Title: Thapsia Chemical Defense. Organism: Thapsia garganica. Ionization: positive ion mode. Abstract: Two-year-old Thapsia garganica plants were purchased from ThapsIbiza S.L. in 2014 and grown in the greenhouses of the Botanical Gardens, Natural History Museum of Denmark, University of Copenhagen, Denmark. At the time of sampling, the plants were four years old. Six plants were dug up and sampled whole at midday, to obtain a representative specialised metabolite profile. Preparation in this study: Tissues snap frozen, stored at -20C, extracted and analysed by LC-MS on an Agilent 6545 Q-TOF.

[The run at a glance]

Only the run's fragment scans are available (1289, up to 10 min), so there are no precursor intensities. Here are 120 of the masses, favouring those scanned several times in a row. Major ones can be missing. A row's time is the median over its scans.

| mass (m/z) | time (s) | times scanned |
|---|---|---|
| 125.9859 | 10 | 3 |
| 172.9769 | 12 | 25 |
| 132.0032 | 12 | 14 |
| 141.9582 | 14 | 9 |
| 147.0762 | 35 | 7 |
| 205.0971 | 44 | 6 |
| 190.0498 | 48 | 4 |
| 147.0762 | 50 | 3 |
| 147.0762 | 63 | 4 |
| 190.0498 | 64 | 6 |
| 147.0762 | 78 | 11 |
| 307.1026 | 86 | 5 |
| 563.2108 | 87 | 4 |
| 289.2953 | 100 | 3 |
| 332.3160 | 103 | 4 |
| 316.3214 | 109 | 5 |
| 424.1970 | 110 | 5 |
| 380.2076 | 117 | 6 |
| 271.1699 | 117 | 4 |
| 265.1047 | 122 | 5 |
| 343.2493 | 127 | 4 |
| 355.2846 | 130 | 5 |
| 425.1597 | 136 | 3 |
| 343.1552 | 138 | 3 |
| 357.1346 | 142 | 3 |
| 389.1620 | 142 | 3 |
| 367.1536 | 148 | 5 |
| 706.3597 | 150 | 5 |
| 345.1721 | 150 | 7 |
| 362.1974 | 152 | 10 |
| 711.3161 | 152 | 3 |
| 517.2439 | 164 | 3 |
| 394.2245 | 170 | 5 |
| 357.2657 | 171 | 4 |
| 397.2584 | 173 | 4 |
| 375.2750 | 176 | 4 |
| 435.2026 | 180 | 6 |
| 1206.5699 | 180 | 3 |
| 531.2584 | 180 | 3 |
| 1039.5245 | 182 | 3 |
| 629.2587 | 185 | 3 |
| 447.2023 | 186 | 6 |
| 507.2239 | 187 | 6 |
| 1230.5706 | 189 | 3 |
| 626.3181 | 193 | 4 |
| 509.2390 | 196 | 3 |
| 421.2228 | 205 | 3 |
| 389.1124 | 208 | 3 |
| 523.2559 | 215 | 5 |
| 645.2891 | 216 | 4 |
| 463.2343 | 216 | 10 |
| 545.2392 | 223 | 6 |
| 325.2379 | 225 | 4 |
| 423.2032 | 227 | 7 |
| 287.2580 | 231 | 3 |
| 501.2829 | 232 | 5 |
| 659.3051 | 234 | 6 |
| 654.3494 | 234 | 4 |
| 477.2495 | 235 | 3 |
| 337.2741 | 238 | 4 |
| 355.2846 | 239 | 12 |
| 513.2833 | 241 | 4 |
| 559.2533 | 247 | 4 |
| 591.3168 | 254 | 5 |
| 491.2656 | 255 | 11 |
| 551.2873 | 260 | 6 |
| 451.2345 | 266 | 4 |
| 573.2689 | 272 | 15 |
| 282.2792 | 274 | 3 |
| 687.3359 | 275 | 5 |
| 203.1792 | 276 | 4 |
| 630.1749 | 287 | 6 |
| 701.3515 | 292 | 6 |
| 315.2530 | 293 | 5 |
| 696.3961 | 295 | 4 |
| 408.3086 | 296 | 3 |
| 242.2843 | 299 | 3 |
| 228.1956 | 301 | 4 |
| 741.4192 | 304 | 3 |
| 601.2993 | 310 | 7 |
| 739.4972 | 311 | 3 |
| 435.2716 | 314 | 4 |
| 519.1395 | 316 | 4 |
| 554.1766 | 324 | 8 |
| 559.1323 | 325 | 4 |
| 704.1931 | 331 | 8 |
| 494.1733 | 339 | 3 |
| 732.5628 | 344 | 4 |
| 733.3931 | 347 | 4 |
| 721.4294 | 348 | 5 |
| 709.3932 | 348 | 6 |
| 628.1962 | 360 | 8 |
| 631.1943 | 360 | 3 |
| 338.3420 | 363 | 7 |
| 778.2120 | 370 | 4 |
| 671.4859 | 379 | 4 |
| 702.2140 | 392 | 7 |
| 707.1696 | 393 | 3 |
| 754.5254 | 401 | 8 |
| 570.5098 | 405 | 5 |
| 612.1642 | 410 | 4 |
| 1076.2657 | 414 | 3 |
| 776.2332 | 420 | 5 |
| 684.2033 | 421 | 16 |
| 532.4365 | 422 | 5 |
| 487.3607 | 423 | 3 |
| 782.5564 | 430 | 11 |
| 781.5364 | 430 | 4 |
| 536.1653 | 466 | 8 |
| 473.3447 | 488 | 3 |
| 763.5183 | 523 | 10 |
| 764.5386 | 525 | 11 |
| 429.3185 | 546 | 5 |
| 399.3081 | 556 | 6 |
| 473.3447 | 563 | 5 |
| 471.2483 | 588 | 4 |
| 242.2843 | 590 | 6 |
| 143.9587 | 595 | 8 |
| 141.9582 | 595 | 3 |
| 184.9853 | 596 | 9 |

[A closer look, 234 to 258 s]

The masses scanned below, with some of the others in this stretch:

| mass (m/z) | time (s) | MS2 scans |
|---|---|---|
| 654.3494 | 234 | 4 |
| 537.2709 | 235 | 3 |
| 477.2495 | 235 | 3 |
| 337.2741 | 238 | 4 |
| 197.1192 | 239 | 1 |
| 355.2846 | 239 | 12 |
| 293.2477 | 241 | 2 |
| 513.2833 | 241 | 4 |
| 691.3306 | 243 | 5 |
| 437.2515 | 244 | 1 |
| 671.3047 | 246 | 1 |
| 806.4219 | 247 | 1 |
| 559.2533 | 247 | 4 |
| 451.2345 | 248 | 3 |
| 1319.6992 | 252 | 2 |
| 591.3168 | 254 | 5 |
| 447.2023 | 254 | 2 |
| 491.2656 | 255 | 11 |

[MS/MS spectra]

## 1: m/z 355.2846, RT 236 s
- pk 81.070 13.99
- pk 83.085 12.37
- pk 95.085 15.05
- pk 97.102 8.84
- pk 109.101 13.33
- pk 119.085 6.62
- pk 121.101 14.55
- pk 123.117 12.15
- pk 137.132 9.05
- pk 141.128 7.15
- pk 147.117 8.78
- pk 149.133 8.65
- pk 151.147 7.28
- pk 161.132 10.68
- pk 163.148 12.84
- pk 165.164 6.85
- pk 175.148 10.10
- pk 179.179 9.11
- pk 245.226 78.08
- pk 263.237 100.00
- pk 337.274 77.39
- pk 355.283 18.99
MG 18:2, C21H38O4, [M+H]+ (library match). Double-bond position and branching are not determined.
Annotated peaks:
- 355.283: C21H39O4+ (precursor)
- 337.274: C21H37O3+ (loss of H2O)
- 263.237: C18H31O+ (loss of C3H8O3)
- 245.226: C18H29+
- 179.179: C13H23+
- 175.148: C13H19+
- 165.164: C12H21+
- 163.148: C12H19+
- 161.132: C12H17+
- 151.147: C11H19+
- 149.133: C11H17+
- 147.117: C11H15+
- 141.128: C9H17O+
- 137.132: C10H17+
- 123.117: C9H15+
- 121.101: C9H13+
- 119.085: C9H11+
- 109.101: C8H13+
- 97.102: C7H13+
- 95.085: C7H11+
- 83.085: C6H11+
- 81.070: C6H9+

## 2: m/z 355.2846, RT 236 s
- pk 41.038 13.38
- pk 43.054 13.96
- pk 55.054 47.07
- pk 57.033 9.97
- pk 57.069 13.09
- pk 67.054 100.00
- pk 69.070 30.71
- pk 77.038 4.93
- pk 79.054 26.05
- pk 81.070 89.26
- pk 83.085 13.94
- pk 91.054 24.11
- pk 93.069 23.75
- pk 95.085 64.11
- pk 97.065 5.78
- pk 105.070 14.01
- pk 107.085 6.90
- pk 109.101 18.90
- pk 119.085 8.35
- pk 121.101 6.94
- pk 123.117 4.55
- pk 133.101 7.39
C21H38O4, [M+H]+: MG 18:2 or an isomer (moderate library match).
Annotated peaks:
- 121.101: C9H13+
- 119.085: C9H11+
- 109.101: C8H13+
- 107.085: C8H11+
- 105.070: C8H9+
- 97.065: C6H9O+
- 95.085: C7H11+
- 93.069: C7H9+
- 91.054: C7H7+
- 83.085: C6H11+
- 81.070: C6H9+
- 79.054: C6H7+
- 69.070: C5H9+
- 67.054: C5H7+
- 57.069: C4H9+
- 57.033: C3H5O+
- 55.054: C4H7+

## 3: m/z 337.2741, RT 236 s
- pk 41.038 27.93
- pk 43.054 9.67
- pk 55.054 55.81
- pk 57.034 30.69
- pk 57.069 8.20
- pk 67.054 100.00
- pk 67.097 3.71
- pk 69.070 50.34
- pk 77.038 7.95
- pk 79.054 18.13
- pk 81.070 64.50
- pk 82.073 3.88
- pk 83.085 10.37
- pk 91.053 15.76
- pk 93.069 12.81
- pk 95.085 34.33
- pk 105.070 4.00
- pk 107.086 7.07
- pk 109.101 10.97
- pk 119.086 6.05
Appears at about the same time as scan 1, and the two masses fit one molecule, C21H38O4, as [M+H]+ there and [M+H-H2O]+ here. The ion is then C21H37O3+.
Annotated peaks:
- 119.086: C9H11+
- 109.101: C8H13+
- 107.086: C8H11+
- 105.070: C8H9+
- 95.085: C7H11+
- 93.069: C7H9+
- 91.053: C7H7+
- 83.085: C6H11+
- 81.070: C6H9+
- 79.054: C6H7+
- 77.038: C6H5+
- 69.070: C5H9+
- 67.054: C5H7+
- 57.069: C4H9+
- 57.034: C3H5O+
- 55.054: C4H7+
- 43.054: C3H7+
- 41.038: C3H5+

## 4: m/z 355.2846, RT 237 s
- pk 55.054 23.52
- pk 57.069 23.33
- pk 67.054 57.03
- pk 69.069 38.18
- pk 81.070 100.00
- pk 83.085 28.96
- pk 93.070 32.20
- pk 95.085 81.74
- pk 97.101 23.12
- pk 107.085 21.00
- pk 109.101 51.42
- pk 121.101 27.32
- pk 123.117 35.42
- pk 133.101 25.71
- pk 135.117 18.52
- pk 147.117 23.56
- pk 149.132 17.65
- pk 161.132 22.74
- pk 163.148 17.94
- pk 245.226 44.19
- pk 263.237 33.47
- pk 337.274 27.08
Likely formula C21H38O4 ([M+H]+, ion C21H39O4+). (p = 0.97).
Annotated peaks:
- 337.274: C21H37O3+ (loss of H2O)
- 245.226: C18H29+
- 163.148: C12H19+
- 161.132: C12H17+
- 149.132: C11H17+
- 147.117: C11H15+
- 135.117: C10H15+
- 133.101: C10H13+
- 123.117: C9H15+
- 121.101: C9H13+
- 109.101: C8H13+
- 107.085: C8H11+
- 97.101: C7H13+
- 95.085: C7H11+
- 93.070: C7H9+
- 83.085: C6H11+
- 81.070: C6H9+
- 69.069: C5H9+
- 67.054: C5H7+
- 57.069: C4H9+
- 55.054: C4H7+

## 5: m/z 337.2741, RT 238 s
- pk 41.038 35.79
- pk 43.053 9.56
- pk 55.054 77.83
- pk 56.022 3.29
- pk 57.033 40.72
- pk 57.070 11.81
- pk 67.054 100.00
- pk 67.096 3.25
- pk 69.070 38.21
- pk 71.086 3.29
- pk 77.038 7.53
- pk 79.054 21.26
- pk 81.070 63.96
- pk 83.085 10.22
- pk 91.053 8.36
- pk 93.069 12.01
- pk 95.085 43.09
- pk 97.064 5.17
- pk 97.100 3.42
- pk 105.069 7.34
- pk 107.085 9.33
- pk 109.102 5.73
Elutes with scan 1, and together they fit one molecule, C21H38O4, as [M+H]+ there and [M+H-H2O]+ here. So this ion is probably C21H37O3+.
Annotated peaks:
- 109.102: C8H13+
- 107.085: C8H11+
- 105.069: C8H9+
- 97.064: C6H9O+
- 95.085: C7H11+
- 93.069: C7H9+
- 91.053: C7H7+
- 83.085: C6H11+
- 81.070: C6H9+
- 79.054: C6H7+
- 77.038: C6H5+
- 69.070: C5H9+
- 67.054: C5H7+
- 57.070: C4H9+
- 57.033: C3H5O+
- 55.054: C4H7+
- 43.053: C3H7+
- 41.038: C3H5+

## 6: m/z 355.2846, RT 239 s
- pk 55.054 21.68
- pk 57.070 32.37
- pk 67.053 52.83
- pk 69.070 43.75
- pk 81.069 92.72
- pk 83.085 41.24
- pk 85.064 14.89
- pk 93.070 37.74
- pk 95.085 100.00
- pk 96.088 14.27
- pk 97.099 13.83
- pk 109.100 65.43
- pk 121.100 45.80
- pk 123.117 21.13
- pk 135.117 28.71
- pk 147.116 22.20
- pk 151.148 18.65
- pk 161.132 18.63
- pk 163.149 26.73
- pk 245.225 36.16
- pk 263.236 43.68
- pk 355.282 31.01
Likely formula C21H38O4 ([M+H]+, ion C21H39O4+). (p = 0.95).
Annotated peaks:
- 355.282: C21H39O4+ (precursor)
- 263.236: C18H31O+ (loss of C3H8O3)
- 245.225: C18H29+
- 161.132: C12H17+
- 151.148: C11H19+
- 147.116: C11H15+
- 123.117: C9H15+
- 121.100: C9H13+
- 109.100: C8H13+
- 95.085: C7H11+
- 93.070: C7H9+
- 85.064: C5H9O+
- 83.085: C6H11+
- 81.069: C6H9+
- 69.070: C5H9+
- 67.053: C5H7+
- 57.070: C4H9+
- 55.054: C4H7+

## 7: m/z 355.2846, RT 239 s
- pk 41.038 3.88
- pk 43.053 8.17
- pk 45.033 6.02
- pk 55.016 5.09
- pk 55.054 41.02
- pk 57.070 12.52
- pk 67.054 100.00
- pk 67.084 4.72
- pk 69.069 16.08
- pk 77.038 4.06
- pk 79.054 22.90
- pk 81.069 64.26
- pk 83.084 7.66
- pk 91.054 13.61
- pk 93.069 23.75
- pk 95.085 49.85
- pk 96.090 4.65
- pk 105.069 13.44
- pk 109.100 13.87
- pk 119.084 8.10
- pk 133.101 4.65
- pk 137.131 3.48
Tentative: MG 18:2 (C21H38O4, [M+H]+).
Annotated peaks:
- 109.100: C8H13+
- 105.069: C8H9+
- 95.085: C7H11+
- 93.069: C7H9+
- 91.054: C7H7+
- 81.069: C6H9+
- 79.054: C6H7+
- 69.069: C5H9+
- 67.054: C5H7+
- 57.070: C4H9+
- 55.054: C4H7+

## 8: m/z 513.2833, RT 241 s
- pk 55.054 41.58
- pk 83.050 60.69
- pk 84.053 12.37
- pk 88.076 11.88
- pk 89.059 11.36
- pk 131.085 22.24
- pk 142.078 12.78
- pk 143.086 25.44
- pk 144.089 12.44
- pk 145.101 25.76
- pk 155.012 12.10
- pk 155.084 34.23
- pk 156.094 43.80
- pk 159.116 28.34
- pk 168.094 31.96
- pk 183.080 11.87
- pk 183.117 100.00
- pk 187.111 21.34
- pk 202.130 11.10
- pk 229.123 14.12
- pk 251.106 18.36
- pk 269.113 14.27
Best ion formula, uncertain: C30H41O7+. (p = 0.55).
Annotated peaks:
- 251.106: C17H15O2+
- 187.111: C13H15O+
- 183.117: C14H15+
- 183.080: C13H11O+
- 159.116: C12H15+
- 156.094: C12H12+•
- 155.084: C12H11+
- 145.101: C11H13+
- 143.086: C11H11+
- 142.078: C11H10+•
- 131.085: C10H11+
- 83.050: C5H7O+
- 55.054: C4H7+

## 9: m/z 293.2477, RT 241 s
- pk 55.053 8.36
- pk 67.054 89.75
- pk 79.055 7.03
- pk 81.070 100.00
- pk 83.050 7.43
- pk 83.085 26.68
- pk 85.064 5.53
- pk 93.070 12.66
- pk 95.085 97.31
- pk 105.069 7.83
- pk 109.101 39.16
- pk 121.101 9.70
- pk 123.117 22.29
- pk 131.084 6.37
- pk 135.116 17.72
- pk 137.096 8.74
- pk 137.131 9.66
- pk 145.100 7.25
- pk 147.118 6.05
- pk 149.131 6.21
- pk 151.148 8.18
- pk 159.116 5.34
A weak lead: FA 18:3 methyl ester, C19H32O2, [M+H]+. (p = 0.83).
Annotated peaks:
- 159.116: C12H15+
- 151.148: C11H19+
- 149.131: C11H17+
- 145.100: C11H13+
- 137.131: C10H17+
- 137.096: C9H13O+
- 135.116: C10H15+
- 123.117: C9H15+
- 121.101: C9H13+
- 109.101: C8H13+
- 105.069: C8H9+
- 95.085: C7H11+
- 93.070: C7H9+
- 85.064: C5H9O+
- 83.085: C6H11+
- 81.070: C6H9+
- 79.055: C6H7+
- 67.054: C5H7+
- 55.053: C4H7+

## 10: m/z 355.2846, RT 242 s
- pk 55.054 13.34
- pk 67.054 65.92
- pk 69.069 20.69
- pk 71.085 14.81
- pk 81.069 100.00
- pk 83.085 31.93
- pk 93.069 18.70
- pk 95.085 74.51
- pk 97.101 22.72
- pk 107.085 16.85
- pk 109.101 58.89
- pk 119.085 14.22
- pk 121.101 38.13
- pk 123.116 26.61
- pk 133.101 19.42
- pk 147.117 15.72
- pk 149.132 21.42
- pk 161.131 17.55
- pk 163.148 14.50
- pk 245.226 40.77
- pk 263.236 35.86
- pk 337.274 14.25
Likely formula C21H38O4 ([M+H]+, ion C21H39O4+). (p = 0.97).
Annotated peaks:
- 337.274: C21H37O3+ (loss of H2O)
- 263.236: C18H31O+ (loss of C3H8O3)
- 245.226: C18H29+
- 163.148: C12H19+
- 161.131: C12H17+
- 149.132: C11H17+
- 147.117: C11H15+
- 133.101: C10H13+
- 123.116: C9H15+
- 121.101: C9H13+
- 119.085: C9H11+
- 109.101: C8H13+
- 107.085: C8H11+
- 97.101: C7H13+
- 95.085: C7H11+
- 93.069: C7H9+
- 83.085: C6H11+
- 81.069: C6H9+
- 71.085: C5H11+
- 69.069: C5H9+
- 67.054: C5H7+
- 55.054: C4H7+

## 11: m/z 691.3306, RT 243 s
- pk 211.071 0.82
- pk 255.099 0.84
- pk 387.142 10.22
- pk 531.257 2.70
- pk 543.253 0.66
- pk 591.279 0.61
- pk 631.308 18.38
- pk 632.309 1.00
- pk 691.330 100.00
Tentatively CC=C(C)C(=O)OC1C(C)=C2C(C1OC(=O)CCCCCCC)C(C)(OC(C)=O)CC(OC(=O)CCC)C(O)(C(C)(O)C(=O)O)C2O (C34H52O13, [M+Na]+). (p = 0.65).
Ranked candidates for C34H52O13 [M+Na]+:
- CC=C(C)C(=O)OC1C(C)=C2C(C1OC(=O)CCCCCCC)C(C)(OC(C)=O)CC(OC(=O)CCC)C(O)(C(C)(O)C(=O)O)C2O 0.65
- something else 0.35
Annotated peaks:
- 691.330: C34H52NaO13+ (precursor)
- 255.099: C14H16NaO3+
- 211.071: C12H12NaO2+

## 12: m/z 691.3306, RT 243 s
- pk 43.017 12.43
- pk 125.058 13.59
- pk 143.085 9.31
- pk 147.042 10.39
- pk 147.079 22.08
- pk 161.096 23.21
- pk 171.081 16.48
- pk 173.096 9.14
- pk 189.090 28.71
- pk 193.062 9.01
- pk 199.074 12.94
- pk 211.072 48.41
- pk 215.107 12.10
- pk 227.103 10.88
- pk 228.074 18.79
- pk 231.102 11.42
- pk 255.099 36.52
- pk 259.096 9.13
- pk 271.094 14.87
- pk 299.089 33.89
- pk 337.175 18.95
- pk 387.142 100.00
Fragments with one fitting formula: 143.085 C11H11+, 43.017 C2H3O+.

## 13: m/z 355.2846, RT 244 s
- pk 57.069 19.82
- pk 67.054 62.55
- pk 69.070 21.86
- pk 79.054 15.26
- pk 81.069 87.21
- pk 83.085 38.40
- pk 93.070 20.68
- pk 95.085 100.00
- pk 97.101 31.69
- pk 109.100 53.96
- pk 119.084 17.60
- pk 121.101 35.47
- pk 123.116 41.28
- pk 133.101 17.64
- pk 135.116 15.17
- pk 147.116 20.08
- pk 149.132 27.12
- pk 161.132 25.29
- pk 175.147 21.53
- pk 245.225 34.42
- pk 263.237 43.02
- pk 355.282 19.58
Likely formula C21H38O4 ([M+H]+, ion C21H39O4+). (p = 0.96).
Annotated peaks:
- 355.282: C21H39O4+ (precursor)
- 263.237: C18H31O+ (loss of C3H8O3)
- 245.225: C18H29+
- 175.147: C13H19+
- 161.132: C12H17+
- 149.132: C11H17+
- 147.116: C11H15+
- 135.116: C10H15+
- 133.101: C10H13+
- 123.116: C9H15+
- 121.101: C9H13+
- 119.084: C9H11+
- 109.100: C8H13+
- 97.101: C7H13+
- 95.085: C7H11+
- 93.070: C7H9+
- 83.085: C6H11+
- 81.069: C6H9+
- 79.054: C6H7+
- 69.070: C5H9+
- 67.054: C5H7+
- 57.069: C4H9+

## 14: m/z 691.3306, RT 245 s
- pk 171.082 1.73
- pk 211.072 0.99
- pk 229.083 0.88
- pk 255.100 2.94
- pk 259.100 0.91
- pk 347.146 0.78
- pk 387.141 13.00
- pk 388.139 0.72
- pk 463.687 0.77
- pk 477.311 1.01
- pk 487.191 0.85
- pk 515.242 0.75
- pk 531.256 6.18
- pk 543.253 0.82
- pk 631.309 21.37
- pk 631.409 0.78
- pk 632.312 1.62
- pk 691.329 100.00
Tentatively CC=C(C)C(=O)OC1C(C)=C2C(C1OC(=O)CCCCCCC)C(C)(OC(C)=O)CC(OC(=O)CCC)C(O)(C(C)(O)C(=O)O)C2O (C34H52O13, [M+Na]+). (p = 0.64).
Ranked candidates for C34H52O13 [M+Na]+:
- CC=C(C)C(=O)OC1C(C)=C2C(C1OC(=O)CCCCCCC)C(C)(OC(C)=O)CC(OC(=O)CCC)C(O)(C(C)(O)C(=O)O)C2O 0.64
- something else 0.36
Annotated peaks:
- 691.329: C34H52NaO13+ (precursor)
- 255.100: C16H15O3+
- 229.083: C12H14NaO3+
- 211.072: C12H12NaO2+

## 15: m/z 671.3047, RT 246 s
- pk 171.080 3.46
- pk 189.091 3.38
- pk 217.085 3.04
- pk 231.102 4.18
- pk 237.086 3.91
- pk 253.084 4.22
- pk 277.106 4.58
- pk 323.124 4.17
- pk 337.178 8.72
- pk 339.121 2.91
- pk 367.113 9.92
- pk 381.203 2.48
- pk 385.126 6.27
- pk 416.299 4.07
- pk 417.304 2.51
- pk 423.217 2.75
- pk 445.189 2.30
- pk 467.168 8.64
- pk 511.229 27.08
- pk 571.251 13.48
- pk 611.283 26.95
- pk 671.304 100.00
Likely formula C34H48O12 ([M+Na]+, ion C34H48NaO12+). (p = 0.95).
Annotated peaks:
- 671.304: C34H48NaO12+ (precursor)
- 467.168: C24H28NaO8+
- 367.113: C19H20NaO6+
- 339.121: C20H19O5+
- 323.124: C18H20NaO4+
- 277.106: C15H17O5+
- 217.085: C13H13O3+
- 171.080: C12H11O+

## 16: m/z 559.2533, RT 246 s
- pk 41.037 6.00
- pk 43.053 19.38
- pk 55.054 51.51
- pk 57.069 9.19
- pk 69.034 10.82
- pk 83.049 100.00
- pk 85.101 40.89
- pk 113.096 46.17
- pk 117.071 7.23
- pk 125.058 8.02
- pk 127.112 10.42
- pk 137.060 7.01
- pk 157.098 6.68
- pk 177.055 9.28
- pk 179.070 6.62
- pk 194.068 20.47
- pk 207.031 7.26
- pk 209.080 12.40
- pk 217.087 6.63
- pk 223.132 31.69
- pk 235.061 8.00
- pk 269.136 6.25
Best ion formula, uncertain: C28H40NaO10+. (p = 0.54).
Ranked candidates for C28H40O10 [M+Na]+:
- CC=C(C)C(=O)OC(c1cc(OC)c2c(c1)OCO2)C(C)OC(=O)C(C)(O)C(C)OC(=O)CCCCCC (in silico) 0.12
- something else 0.88
Annotated peaks:
- 269.136: C12H22NaO5+
- 223.132: C13H19O3+
- 209.080: C11H13O4+
- 194.068: C12H11NaO+•
- 179.070: C10H11O3+
- 177.055: C10H9O3+
- 137.060: C8H9O2+
- 127.112: C8H15O+
- 113.096: C7H13O+
- 85.101: C6H13+
- 83.049: C5H7O+
- 69.034: C4H5O+
- 57.069: C4H9+
- 55.054: C4H7+
- 43.053: C3H7+

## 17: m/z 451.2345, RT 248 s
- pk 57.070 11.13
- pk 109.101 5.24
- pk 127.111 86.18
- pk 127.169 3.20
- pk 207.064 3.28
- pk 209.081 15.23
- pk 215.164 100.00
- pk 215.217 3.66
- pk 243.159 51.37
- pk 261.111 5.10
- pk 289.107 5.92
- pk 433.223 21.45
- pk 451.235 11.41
Candidate ion formulas, none certain: C25H31N4O4+, score 0.76. If right, neutral C25H30N4O4, [M+H]+. Under C25H31N4O4+: fragment formulas: 433.223 C25H29N4O3+, 289.107 C17H13N4O+, 215.164 C12H23O3+, 127.111 C8H15O+, 109.101 C8H13+, 57.070 C4H9+. Neutral losses: H2O to 433.223.

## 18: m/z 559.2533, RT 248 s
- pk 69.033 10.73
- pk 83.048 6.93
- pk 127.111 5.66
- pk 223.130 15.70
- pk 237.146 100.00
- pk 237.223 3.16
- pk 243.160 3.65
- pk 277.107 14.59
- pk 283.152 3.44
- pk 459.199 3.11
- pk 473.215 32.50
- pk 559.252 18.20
Best ion formula, uncertain: C28H40NaO10+. (p = 0.61).
Annotated peaks:
- 559.252: C28H40NaO10+ (precursor)
- 277.107: C15H17O5+
- 237.146: C12H22NaO3+
- 223.130: C11H20NaO3+
- 127.111: C8H15O+
- 83.048: C5H7O+
- 69.033: C4H5O+

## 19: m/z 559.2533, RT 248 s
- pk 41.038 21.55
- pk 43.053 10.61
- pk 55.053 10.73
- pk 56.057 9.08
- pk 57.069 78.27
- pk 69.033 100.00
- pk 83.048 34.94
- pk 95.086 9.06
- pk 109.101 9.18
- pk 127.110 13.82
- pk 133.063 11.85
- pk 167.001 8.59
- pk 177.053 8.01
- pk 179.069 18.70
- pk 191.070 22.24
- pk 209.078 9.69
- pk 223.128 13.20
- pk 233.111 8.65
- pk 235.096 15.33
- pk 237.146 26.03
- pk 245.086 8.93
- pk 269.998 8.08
Likely formula C28H40O10 ([M+Na]+, ion C28H40NaO10+). A better scan would help confirm this. (p = 0.80).
Ranked candidates for C28H40O10 [M+Na]+:
- CC=C(C)C(=O)OC(c1cc(OC)c2c(c1)OCO2)C(C)OC(=O)C(C)(O)C(C)OC(=O)CCCCCC (in silico) 0.12
- something else 0.88
Annotated peaks:
- 245.086: C7H17O9+
- 237.146: C12H22NaO3+
- 235.096: C13H15O4+
- 209.078: C9H14NaO4+
- 191.070: C11H11O3+
- 179.069: C10H11O3+
- 133.063: C9H9O+
- 127.110: C8H15O+
- 109.101: C8H13+
- 83.048: C5H7O+
- 69.033: C4H5O+
- 57.069: C4H9+
- 55.053: C4H7+
- 41.038: C3H5+

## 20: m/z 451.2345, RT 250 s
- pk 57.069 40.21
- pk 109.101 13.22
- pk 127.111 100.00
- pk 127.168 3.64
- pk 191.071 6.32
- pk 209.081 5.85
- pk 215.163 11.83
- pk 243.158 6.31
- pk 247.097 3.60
Candidate ion formulas, none certain: C25H31N4O4+, score 0.38. Fragments with one fitting formula: 127.111 C8H15O+, 109.101 C8H13+, 57.069 C4H9+.

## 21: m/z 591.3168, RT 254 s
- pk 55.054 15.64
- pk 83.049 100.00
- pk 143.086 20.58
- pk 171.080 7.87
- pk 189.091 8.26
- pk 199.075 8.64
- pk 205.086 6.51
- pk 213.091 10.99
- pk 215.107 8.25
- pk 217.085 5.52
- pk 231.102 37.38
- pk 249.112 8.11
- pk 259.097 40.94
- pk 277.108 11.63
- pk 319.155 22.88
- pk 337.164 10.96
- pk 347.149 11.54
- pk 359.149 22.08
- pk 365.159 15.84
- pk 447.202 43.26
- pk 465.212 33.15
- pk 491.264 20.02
Best ion formula, uncertain: C32H47O10+. (p = 0.89).
Annotated peaks:
- 491.264: C27H39O8+
- 465.212: C24H33O9+
- 365.159: C19H25O7+
- 359.149: C20H23O6+
- 347.149: C19H23O6+
- 337.164: C18H25O6+
- 259.097: C15H15O4+
- 249.112: C14H17O4+
- 217.085: C13H13O3+
- 213.091: C14H13O2+
- 205.086: C12H13O3+
- 199.075: C13H11O2+
- 189.091: C12H13O2+
- 171.080: C12H11O+
- 143.086: C11H11+
- 83.049: C5H7O+
- 55.054: C4H7+

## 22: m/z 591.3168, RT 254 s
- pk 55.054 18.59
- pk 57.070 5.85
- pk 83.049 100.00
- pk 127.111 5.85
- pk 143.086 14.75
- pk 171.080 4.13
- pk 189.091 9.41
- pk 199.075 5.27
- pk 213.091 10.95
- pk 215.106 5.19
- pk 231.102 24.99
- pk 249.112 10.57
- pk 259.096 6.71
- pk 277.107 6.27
Best ion formula, uncertain: C32H47O10+. (p = 0.89).
Annotated peaks:
- 277.107: C15H17O5+
- 259.096: C15H15O4+
- 249.112: C14H17O4+
- 231.102: C14H15O3+
- 215.106: C14H15O2+
- 213.091: C14H13O2+
- 199.075: C13H11O2+
- 189.091: C12H13O2+
- 171.080: C12H11O+
- 143.086: C11H11+
- 127.111: C8H15O+
- 83.049: C5H7O+
- 57.070: C4H9+
- 55.054: C4H7+

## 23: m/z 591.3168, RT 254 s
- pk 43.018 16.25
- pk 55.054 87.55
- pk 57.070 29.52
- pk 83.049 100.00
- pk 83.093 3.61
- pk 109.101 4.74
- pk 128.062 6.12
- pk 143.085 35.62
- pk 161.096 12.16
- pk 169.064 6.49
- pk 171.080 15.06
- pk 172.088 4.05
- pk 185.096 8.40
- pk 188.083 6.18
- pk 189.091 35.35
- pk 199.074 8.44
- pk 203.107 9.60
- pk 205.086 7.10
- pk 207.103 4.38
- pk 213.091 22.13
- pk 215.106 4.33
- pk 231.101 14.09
Ion formula C32H47O10+; adduct and structure open. (p = 0.97).
Annotated peaks:
- 231.101: C14H15O3+
- 215.106: C14H15O2+
- 213.091: C14H13O2+
- 199.074: C13H11O2+
- 189.091: C12H13O2+
- 185.096: C13H13O+
- 171.080: C12H11O+
- 169.064: C12H9O+
- 161.096: C11H13O+
- 143.085: C11H11+
- 109.101: C8H13+
- 83.049: C5H7O+
- 57.070: C4H9+
- 55.054: C4H7+
- 43.018: C2H3O+

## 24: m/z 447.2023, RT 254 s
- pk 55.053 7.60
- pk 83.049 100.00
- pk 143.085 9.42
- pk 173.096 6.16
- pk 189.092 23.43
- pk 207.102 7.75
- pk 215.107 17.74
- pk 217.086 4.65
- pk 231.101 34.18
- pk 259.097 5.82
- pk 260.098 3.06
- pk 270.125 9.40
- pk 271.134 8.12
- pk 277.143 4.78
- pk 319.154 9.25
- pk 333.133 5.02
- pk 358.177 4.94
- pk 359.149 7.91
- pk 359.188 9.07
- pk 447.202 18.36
Likely formula C24H30O8 ([M+H]+, ion C24H31O8+). (p = 0.77).
Annotated peaks:
- 447.202: C24H31O8+ (precursor)
- 359.149: C20H23O6+ (loss of C4H8O2)
- 333.133: C18H21O6+
- 319.154: C18H23O5+
- 277.143: C16H21O4+
- 259.097: C15H15O4+
- 231.101: C14H15O3+
- 217.086: C13H13O3+
- 215.107: C14H15O2+
- 207.102: C12H15O3+
- 173.096: C12H13O+
- 143.085: C11H11+
- 83.049: C5H7O+
- 55.053: C4H7+

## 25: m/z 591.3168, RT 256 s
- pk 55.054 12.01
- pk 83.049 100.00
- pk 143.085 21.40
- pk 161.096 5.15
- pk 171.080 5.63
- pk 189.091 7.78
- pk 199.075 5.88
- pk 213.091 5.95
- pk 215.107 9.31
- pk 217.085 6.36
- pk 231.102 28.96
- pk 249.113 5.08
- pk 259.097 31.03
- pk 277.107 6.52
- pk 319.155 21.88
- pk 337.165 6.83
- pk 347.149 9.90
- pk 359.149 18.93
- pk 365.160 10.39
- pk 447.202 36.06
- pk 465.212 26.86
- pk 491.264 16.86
Best ion formula, uncertain: C32H47O10+. (p = 0.89).
Annotated peaks:
- 491.264: C27H39O8+
- 465.212: C24H33O9+
- 447.202: C24H31O8+
- 365.160: C19H25O7+
- 359.149: C20H23O6+
- 347.149: C19H23O6+
- 277.107: C15H17O5+
- 259.097: C15H15O4+
- 231.102: C14H15O3+
- 217.085: C13H13O3+
- 213.091: C14H13O2+
- 199.075: C13H11O2+
- 189.091: C12H13O2+
- 171.080: C12H11O+
- 161.096: C11H13O+
- 143.085: C11H11+
- 83.049: C5H7O+
- 55.054: C4H7+

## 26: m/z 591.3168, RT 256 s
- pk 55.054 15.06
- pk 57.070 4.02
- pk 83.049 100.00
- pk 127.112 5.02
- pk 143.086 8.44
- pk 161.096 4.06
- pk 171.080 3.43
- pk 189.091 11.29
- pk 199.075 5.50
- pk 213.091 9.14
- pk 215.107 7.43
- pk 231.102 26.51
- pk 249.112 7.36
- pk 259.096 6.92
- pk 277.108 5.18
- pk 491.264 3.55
Best ion formula, uncertain: C32H47O10+. (p = 0.89).
Annotated peaks:
- 259.096: C15H15O4+
- 249.112: C14H17O4+
- 231.102: C14H15O3+
- 213.091: C14H13O2+
- 199.075: C13H11O2+
- 161.096: C11H13O+
- 143.086: C11H11+
- 127.112: C8H15O+
- 83.049: C5H7O+
- 57.070: C4H9+
- 55.054: C4H7+

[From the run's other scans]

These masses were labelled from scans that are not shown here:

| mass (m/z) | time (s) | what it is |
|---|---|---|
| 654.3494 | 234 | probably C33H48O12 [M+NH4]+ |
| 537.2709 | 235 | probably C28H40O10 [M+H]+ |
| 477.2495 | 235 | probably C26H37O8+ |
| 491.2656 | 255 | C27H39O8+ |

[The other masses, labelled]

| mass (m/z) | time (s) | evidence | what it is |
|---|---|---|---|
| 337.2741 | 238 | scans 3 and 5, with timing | probably [M+H-H2O]+ of the molecule that gives 355.2846 (putatively MG 18:2) |
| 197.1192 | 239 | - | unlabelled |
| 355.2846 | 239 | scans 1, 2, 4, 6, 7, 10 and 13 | putatively MG 18:2, C21H38O4 [M+H]+ |
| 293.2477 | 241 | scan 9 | tentatively FA 18:3 methyl ester, C19H32O2 [M+H]+ |
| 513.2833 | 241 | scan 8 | tentatively C30H41O7+ |
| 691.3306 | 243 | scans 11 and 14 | tentatively CC=C(C)C(=O)OC1C(C)=C2C(C1OC(=O)CCCCCCC)C(C)(OC(C)=O)CC(OC(=O)CCC)C(O)(C(C)(O)C(=O)O)C2O, C34H52O13 [M+Na]+ |
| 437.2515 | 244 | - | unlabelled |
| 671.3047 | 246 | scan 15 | probably C34H48O12 [M+Na]+ |
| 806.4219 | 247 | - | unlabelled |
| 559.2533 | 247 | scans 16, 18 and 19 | probably C28H40O10 [M+Na]+ |
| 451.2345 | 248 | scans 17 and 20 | unlabelled |
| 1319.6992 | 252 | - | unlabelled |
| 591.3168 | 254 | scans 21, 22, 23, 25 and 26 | tentatively C32H47O10+ |
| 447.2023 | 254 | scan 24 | probably C24H30O8 [M+H]+ |

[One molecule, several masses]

- At 239 s, 2 masses probably come from one molecule, putatively MG 18:2 (C21H38O4): 355.2846 [M+H]+ and 337.2741 [M+H-H2O]+.